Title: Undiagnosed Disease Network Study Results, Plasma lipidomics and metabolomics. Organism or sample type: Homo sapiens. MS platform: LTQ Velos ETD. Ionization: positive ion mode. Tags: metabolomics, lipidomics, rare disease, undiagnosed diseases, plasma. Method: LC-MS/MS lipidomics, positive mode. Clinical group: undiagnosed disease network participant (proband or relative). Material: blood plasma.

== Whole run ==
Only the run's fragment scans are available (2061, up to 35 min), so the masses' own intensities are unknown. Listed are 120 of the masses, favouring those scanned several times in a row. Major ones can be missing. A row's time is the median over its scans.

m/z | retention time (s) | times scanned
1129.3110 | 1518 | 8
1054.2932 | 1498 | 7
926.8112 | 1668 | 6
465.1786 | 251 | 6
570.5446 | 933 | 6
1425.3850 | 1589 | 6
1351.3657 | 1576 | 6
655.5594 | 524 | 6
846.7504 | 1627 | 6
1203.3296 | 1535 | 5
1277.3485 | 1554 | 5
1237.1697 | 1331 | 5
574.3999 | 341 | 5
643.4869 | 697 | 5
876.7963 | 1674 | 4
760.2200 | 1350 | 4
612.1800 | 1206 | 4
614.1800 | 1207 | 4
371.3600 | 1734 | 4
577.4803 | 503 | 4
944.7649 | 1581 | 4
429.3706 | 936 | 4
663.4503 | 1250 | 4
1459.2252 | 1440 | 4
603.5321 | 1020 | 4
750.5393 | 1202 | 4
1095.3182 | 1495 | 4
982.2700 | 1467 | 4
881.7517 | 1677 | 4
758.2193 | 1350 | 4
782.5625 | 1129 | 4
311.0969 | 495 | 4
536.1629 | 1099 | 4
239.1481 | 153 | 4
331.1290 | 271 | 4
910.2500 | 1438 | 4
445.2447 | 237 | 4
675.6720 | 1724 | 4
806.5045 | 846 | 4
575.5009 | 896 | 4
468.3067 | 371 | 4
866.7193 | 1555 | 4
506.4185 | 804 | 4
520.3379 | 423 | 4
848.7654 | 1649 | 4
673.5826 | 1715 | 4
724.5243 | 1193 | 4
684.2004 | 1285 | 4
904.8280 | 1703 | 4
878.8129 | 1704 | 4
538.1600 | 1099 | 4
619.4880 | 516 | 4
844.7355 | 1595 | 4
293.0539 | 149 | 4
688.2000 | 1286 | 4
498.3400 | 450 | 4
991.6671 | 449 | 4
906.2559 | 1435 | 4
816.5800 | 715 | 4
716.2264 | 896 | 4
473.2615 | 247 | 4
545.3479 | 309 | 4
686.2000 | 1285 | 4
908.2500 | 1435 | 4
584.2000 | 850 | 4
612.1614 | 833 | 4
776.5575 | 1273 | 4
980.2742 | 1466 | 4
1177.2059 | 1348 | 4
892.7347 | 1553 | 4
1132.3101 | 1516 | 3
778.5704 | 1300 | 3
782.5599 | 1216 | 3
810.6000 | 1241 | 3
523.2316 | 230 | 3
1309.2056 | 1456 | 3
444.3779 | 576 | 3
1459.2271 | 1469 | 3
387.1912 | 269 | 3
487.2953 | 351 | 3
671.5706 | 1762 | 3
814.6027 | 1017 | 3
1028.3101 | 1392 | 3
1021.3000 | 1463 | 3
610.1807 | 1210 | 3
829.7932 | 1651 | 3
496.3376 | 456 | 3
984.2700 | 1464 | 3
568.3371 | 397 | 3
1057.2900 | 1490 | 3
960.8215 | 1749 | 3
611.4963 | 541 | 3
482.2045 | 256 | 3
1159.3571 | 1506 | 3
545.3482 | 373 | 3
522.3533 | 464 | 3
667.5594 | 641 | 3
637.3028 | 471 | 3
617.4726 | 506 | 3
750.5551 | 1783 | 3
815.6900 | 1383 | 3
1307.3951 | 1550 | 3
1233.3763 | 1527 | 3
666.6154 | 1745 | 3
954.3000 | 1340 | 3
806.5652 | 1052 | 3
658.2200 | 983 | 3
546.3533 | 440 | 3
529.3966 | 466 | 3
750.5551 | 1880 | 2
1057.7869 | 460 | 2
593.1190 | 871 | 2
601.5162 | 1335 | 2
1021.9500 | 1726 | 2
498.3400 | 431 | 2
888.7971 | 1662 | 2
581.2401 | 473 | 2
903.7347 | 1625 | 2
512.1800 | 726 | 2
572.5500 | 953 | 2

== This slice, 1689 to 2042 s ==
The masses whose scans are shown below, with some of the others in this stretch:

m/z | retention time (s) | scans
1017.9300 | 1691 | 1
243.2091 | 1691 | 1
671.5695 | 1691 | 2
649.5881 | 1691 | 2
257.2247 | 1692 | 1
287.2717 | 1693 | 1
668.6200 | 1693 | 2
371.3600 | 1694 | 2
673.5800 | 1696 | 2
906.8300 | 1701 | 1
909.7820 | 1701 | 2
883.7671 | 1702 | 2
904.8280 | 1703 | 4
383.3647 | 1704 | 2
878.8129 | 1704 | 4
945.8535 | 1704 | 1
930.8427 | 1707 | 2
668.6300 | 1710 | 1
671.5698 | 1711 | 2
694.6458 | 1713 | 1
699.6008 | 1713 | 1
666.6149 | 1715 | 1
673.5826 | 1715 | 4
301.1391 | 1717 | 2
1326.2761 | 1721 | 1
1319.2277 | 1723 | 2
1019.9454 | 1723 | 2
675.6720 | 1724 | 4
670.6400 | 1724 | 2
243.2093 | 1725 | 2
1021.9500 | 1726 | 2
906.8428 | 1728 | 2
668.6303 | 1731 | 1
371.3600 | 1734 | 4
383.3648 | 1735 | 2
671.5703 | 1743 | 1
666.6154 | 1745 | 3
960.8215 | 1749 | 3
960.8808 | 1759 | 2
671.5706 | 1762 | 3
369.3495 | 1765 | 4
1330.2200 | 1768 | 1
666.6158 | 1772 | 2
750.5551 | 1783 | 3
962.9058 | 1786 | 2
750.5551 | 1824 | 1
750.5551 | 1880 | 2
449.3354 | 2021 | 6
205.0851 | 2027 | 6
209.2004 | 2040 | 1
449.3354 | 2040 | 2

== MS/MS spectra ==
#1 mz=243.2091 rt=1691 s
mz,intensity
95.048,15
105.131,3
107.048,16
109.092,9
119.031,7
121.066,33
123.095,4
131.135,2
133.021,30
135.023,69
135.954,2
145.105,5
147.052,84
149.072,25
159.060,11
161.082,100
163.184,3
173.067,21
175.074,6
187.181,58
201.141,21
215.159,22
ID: Ion formula C18H27+; adduct and structure open. This scan alone may not settle the call. Some main peaks are unassigned, so the spectrum may be mixed.

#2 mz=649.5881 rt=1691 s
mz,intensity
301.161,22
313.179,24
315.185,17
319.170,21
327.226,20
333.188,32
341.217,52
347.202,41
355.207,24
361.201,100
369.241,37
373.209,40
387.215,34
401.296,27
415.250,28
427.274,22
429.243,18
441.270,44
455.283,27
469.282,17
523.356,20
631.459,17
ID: Best ion formula, uncertain: C45H77O2+. This scan alone may not settle the call. Some main peaks are unassigned, so the spectrum may be mixed.

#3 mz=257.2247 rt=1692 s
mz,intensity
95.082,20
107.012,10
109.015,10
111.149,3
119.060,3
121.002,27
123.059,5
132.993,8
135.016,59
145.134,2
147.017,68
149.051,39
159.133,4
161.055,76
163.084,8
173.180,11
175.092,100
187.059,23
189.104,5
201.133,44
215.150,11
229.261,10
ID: Ion formula C19H29+; adduct and structure open. This scan alone may not settle the call. Some main peaks are unassigned, so the spectrum may be mixed.

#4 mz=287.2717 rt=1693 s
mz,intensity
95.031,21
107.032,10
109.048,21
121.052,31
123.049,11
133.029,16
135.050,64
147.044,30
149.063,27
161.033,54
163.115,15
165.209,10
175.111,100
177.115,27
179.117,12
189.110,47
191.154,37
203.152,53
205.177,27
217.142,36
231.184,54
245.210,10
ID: Ion formula C21H35+; adduct and structure open. This scan alone may not settle the call. Some main peaks are unassigned, so the spectrum may be mixed.

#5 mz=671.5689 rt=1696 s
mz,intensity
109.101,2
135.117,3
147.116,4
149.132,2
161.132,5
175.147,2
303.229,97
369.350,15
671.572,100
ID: A weak lead: CE 18:2, C45H76O2, [M+Na]+.
Assigned peaks:
  m/z 147.116 C11H15+
  m/z 161.132 C12H17+
  m/z 303.229 C18H32NaO2+
  m/z 369.350 C27H45+
  m/z 671.572 precursor

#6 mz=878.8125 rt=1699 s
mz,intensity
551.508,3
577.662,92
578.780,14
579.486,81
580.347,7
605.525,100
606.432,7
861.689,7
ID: Best ion formula, uncertain: C55H108NO6+. Class: Glycerolipids.
Assigned peaks:
  m/z 577.662 C41H85+
  m/z 579.486 C35H65NO5+•

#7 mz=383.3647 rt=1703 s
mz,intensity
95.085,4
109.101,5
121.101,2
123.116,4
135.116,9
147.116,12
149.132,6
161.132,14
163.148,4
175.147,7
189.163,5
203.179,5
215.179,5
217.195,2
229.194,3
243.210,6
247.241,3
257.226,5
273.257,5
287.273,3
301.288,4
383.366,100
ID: Ion formula C28H47+; adduct and structure open. Class: Steroids and steroid derivatives.
Assigned peaks:
  m/z 95.085 C7H11+
  m/z 109.101 C8H13+
  m/z 121.101 C9H13+
  m/z 123.116 C9H15+
  m/z 135.116 C10H15+
  m/z 147.116 C11H15+
  m/z 149.132 C11H17+
  m/z 161.132 C12H17+
  m/z 163.148 C12H19+
  m/z 175.147 C13H19+
  m/z 189.163 C14H21+
  m/z 203.179 C15H23+
  m/z 215.179 C16H23+
  m/z 217.195 C16H25+
  m/z 229.194 C17H25+
  m/z 243.210 C18H27+
  m/z 247.241 C18H31+
  m/z 257.226 C19H29+
  m/z 273.257 C20H33+
  m/z 287.273 C21H35+
  m/z 301.288 C22H37+
  m/z 383.366 precursor

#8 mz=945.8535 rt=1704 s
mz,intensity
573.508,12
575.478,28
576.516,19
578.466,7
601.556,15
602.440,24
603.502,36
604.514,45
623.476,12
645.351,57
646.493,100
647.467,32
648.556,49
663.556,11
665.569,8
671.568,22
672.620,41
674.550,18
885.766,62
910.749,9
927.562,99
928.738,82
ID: Best ion formula, uncertain: C59H113N2O6+. Another ion of the same compound would help confirm this. Some main peaks are unassigned, so the spectrum may be mixed.

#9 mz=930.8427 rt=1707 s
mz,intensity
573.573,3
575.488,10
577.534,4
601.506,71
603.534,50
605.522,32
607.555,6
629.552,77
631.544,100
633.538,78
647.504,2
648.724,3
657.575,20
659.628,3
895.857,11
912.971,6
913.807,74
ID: Ion formula C59H112NO6+; adduct and structure open.

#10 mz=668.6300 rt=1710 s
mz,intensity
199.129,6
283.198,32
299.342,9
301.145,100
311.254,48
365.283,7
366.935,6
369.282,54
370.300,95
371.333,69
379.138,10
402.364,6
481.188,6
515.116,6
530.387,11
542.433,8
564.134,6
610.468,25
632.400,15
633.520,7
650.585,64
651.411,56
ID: Best ion formula, uncertain: C45H82NO2+.

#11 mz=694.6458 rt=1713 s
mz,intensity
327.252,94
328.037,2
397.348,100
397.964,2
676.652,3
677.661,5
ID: Best ion formula, uncertain: C47H84NO2+. This scan alone may not settle the call.

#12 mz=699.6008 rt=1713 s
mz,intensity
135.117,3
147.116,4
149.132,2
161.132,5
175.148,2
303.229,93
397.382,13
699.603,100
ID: [M+Na]+ of C47H80O2; probably SE 29:1/18:2, CCCCCC=CCC=CCCCCCCCC(=O)OC1CCC2(C)C(=CCC3C2CCC2(C)C(C(C)CCC(CC)C(C)C)CCC32)C1 or a near isomer. Class: Steroids and steroid derivatives.
Assigned peaks:
  m/z 147.116 C11H15+
  m/z 161.132 C12H17+
  m/z 303.229 C18H32NaO2+
  m/z 397.382 C29H49+
  m/z 699.603 precursor

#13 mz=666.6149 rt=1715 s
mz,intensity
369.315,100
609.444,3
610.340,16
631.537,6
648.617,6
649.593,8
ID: Likely the lipid CE 18:2 (C45H76O2, [M+NH4]+). This scan alone may not settle the call.
Assigned peaks:
  m/z 369.315 C26H41O+

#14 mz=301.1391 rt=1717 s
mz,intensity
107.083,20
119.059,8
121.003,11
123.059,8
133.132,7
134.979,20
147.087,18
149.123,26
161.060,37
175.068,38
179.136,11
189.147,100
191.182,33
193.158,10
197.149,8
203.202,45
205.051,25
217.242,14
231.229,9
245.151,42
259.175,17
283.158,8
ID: Best ion formula, uncertain: C16H22NaO4+. This scan alone may not settle the call.

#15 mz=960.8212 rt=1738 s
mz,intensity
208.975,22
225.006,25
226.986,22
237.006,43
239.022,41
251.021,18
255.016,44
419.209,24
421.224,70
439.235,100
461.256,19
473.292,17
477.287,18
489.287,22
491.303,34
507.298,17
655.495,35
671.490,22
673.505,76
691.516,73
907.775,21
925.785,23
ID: Losses from the precursor: H2O + NH3 to 925.785. No formula scored well. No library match.

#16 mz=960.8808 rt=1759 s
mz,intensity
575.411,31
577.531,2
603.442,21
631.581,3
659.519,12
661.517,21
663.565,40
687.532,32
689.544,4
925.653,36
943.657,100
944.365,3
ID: Best ion formula, uncertain: C61H116NO6+. The selected precursor is its M+2 isotope peak.

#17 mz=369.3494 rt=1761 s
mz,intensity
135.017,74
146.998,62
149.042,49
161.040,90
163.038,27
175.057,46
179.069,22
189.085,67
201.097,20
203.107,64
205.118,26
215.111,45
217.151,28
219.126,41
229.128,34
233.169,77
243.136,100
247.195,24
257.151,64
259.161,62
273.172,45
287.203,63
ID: Ion formula C27H45+; adduct and structure open. This scan alone may not settle the call. Some main peaks are unassigned, so the spectrum may be mixed.

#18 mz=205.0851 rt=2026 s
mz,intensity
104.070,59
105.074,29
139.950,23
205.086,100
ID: Best ion formula, uncertain: C12H13O3+. This scan alone may not settle the call.

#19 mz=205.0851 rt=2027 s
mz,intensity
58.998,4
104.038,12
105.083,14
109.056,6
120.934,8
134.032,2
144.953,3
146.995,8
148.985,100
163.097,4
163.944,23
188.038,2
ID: Ion formula C12H13O3+; adduct and structure open. May be an in-source fragment. Some main peaks are unassigned, so the spectrum may be mixed.

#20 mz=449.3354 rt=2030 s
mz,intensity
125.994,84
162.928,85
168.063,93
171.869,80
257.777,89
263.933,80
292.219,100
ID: Best ion formula, uncertain: C26H45N2O4+. This scan alone may not settle the call.

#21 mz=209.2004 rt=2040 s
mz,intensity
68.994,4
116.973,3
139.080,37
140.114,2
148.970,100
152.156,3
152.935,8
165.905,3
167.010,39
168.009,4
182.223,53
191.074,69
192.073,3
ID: Reads as siloxane background ion. This scan alone may not settle the call.

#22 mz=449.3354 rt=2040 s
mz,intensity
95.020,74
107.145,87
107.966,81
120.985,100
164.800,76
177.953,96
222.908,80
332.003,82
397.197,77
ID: Best ion formula, uncertain: C26H45N2O4+. This scan alone may not settle the call.

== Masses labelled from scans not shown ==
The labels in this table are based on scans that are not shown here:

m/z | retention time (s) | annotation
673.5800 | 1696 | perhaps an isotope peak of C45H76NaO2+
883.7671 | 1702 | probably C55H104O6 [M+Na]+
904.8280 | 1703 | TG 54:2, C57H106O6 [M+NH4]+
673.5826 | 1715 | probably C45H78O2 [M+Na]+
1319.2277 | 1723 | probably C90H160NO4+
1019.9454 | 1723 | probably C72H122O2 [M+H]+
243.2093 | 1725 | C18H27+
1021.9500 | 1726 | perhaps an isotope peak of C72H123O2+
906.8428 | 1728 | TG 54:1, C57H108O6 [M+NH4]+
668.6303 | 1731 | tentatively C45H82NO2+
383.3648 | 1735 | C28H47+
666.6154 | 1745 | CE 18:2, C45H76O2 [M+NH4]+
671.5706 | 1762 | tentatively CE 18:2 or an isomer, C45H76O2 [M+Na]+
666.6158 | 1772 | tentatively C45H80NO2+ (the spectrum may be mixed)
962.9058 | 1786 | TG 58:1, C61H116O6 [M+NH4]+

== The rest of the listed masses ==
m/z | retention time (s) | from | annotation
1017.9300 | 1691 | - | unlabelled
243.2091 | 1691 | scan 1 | probably C18H27+ (the spectrum may be mixed)
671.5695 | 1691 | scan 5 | tentatively CE 18:2, C45H76O2 [M+Na]+
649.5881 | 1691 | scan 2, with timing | probably [M+H]+ of the molecule that gives 671.5695 (tentatively CE 18:2)
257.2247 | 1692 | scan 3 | probably C19H29+ (the spectrum may be mixed)
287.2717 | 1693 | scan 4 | probably C21H35+ (the spectrum may be mixed)
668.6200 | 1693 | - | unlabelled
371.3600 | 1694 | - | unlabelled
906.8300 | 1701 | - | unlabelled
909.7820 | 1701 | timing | probably [M+Na]+ of the molecule that gives 904.8280 (TG 54:2)
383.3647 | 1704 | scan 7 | C28H47+
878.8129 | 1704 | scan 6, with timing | probably [M+NH4]+ of the molecule that gives 883.7671 (C55H104O6)
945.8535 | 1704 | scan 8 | tentatively C59H113N2O6+ (the spectrum may be mixed)
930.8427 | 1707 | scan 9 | probably C59H112NO6+
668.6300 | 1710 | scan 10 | tentatively C45H82NO2+
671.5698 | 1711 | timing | probably [M+Na]+ of the molecule that gives 666.6149 (likely CE 18:2)
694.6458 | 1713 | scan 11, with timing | probably [M+NH4]+ of the molecule that gives 699.6008 (likely SE 29:1/18:2 or an isomer)
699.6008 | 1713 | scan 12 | likely SE 29:1/18:2 or an isomer, C47H80O2 [M+Na]+
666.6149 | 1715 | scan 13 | likely CE 18:2, C45H76O2 [M+NH4]+
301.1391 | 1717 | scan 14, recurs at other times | tentatively C16H22NaO4+ (perhaps background, or a peak's tail)
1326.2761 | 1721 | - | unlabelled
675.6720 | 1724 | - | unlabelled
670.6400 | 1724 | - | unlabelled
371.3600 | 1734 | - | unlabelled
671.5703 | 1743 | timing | probably [M+Na]+ of the molecule that gives 666.6154 (CE 18:2)
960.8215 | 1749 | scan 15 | unlabelled
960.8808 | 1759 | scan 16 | perhaps an isotope peak of C61H116NO6+
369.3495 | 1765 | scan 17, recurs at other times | probably C27H45+ (the spectrum may be mixed) (perhaps background, or a peak's tail)
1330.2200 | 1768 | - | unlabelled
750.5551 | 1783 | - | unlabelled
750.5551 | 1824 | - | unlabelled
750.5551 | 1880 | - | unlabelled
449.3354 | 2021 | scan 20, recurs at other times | tentatively C26H45N2O4+ (perhaps background, or a peak's tail)
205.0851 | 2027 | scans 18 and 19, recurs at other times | tentatively C12H13O3+ (perhaps background, or a peak's tail)
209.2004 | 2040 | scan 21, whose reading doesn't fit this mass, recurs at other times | unlabelled (perhaps background, or a peak's tail)
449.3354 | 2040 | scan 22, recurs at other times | tentatively C26H45N2O4+ (perhaps background, or a peak's tail)

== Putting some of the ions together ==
- At 1691 s, 2 masses probably come from one molecule, tentatively CE 18:2 (C45H76O2): 671.5695 [M+Na]+ and 649.5881 [M+H]+.
- At 1702 s, 2 masses probably come from one molecule, C55H104O6: 883.7671 [M+Na]+ and 878.8129 [M+NH4]+.
- At 1703 s, 2 masses probably come from one molecule, TG 54:2 (C57H106O6): 904.8280 [M+NH4]+ and 909.7820 [M+Na]+.
- At 1713 s, 2 masses probably come from one molecule, likely SE 29:1/18:2 or an isomer (C47H80O2): 699.6008 [M+Na]+ and 694.6458 [M+NH4]+.
- At 1715 s, 2 masses probably come from one molecule, likely CE 18:2 (C45H76O2): 666.6149 [M+NH4]+ and 671.5698 [M+Na]+.
- At 1745 s, 2 masses probably come from one molecule, CE 18:2 (C45H76O2): 666.6154 [M+NH4]+ and 671.5703 [M+Na]+.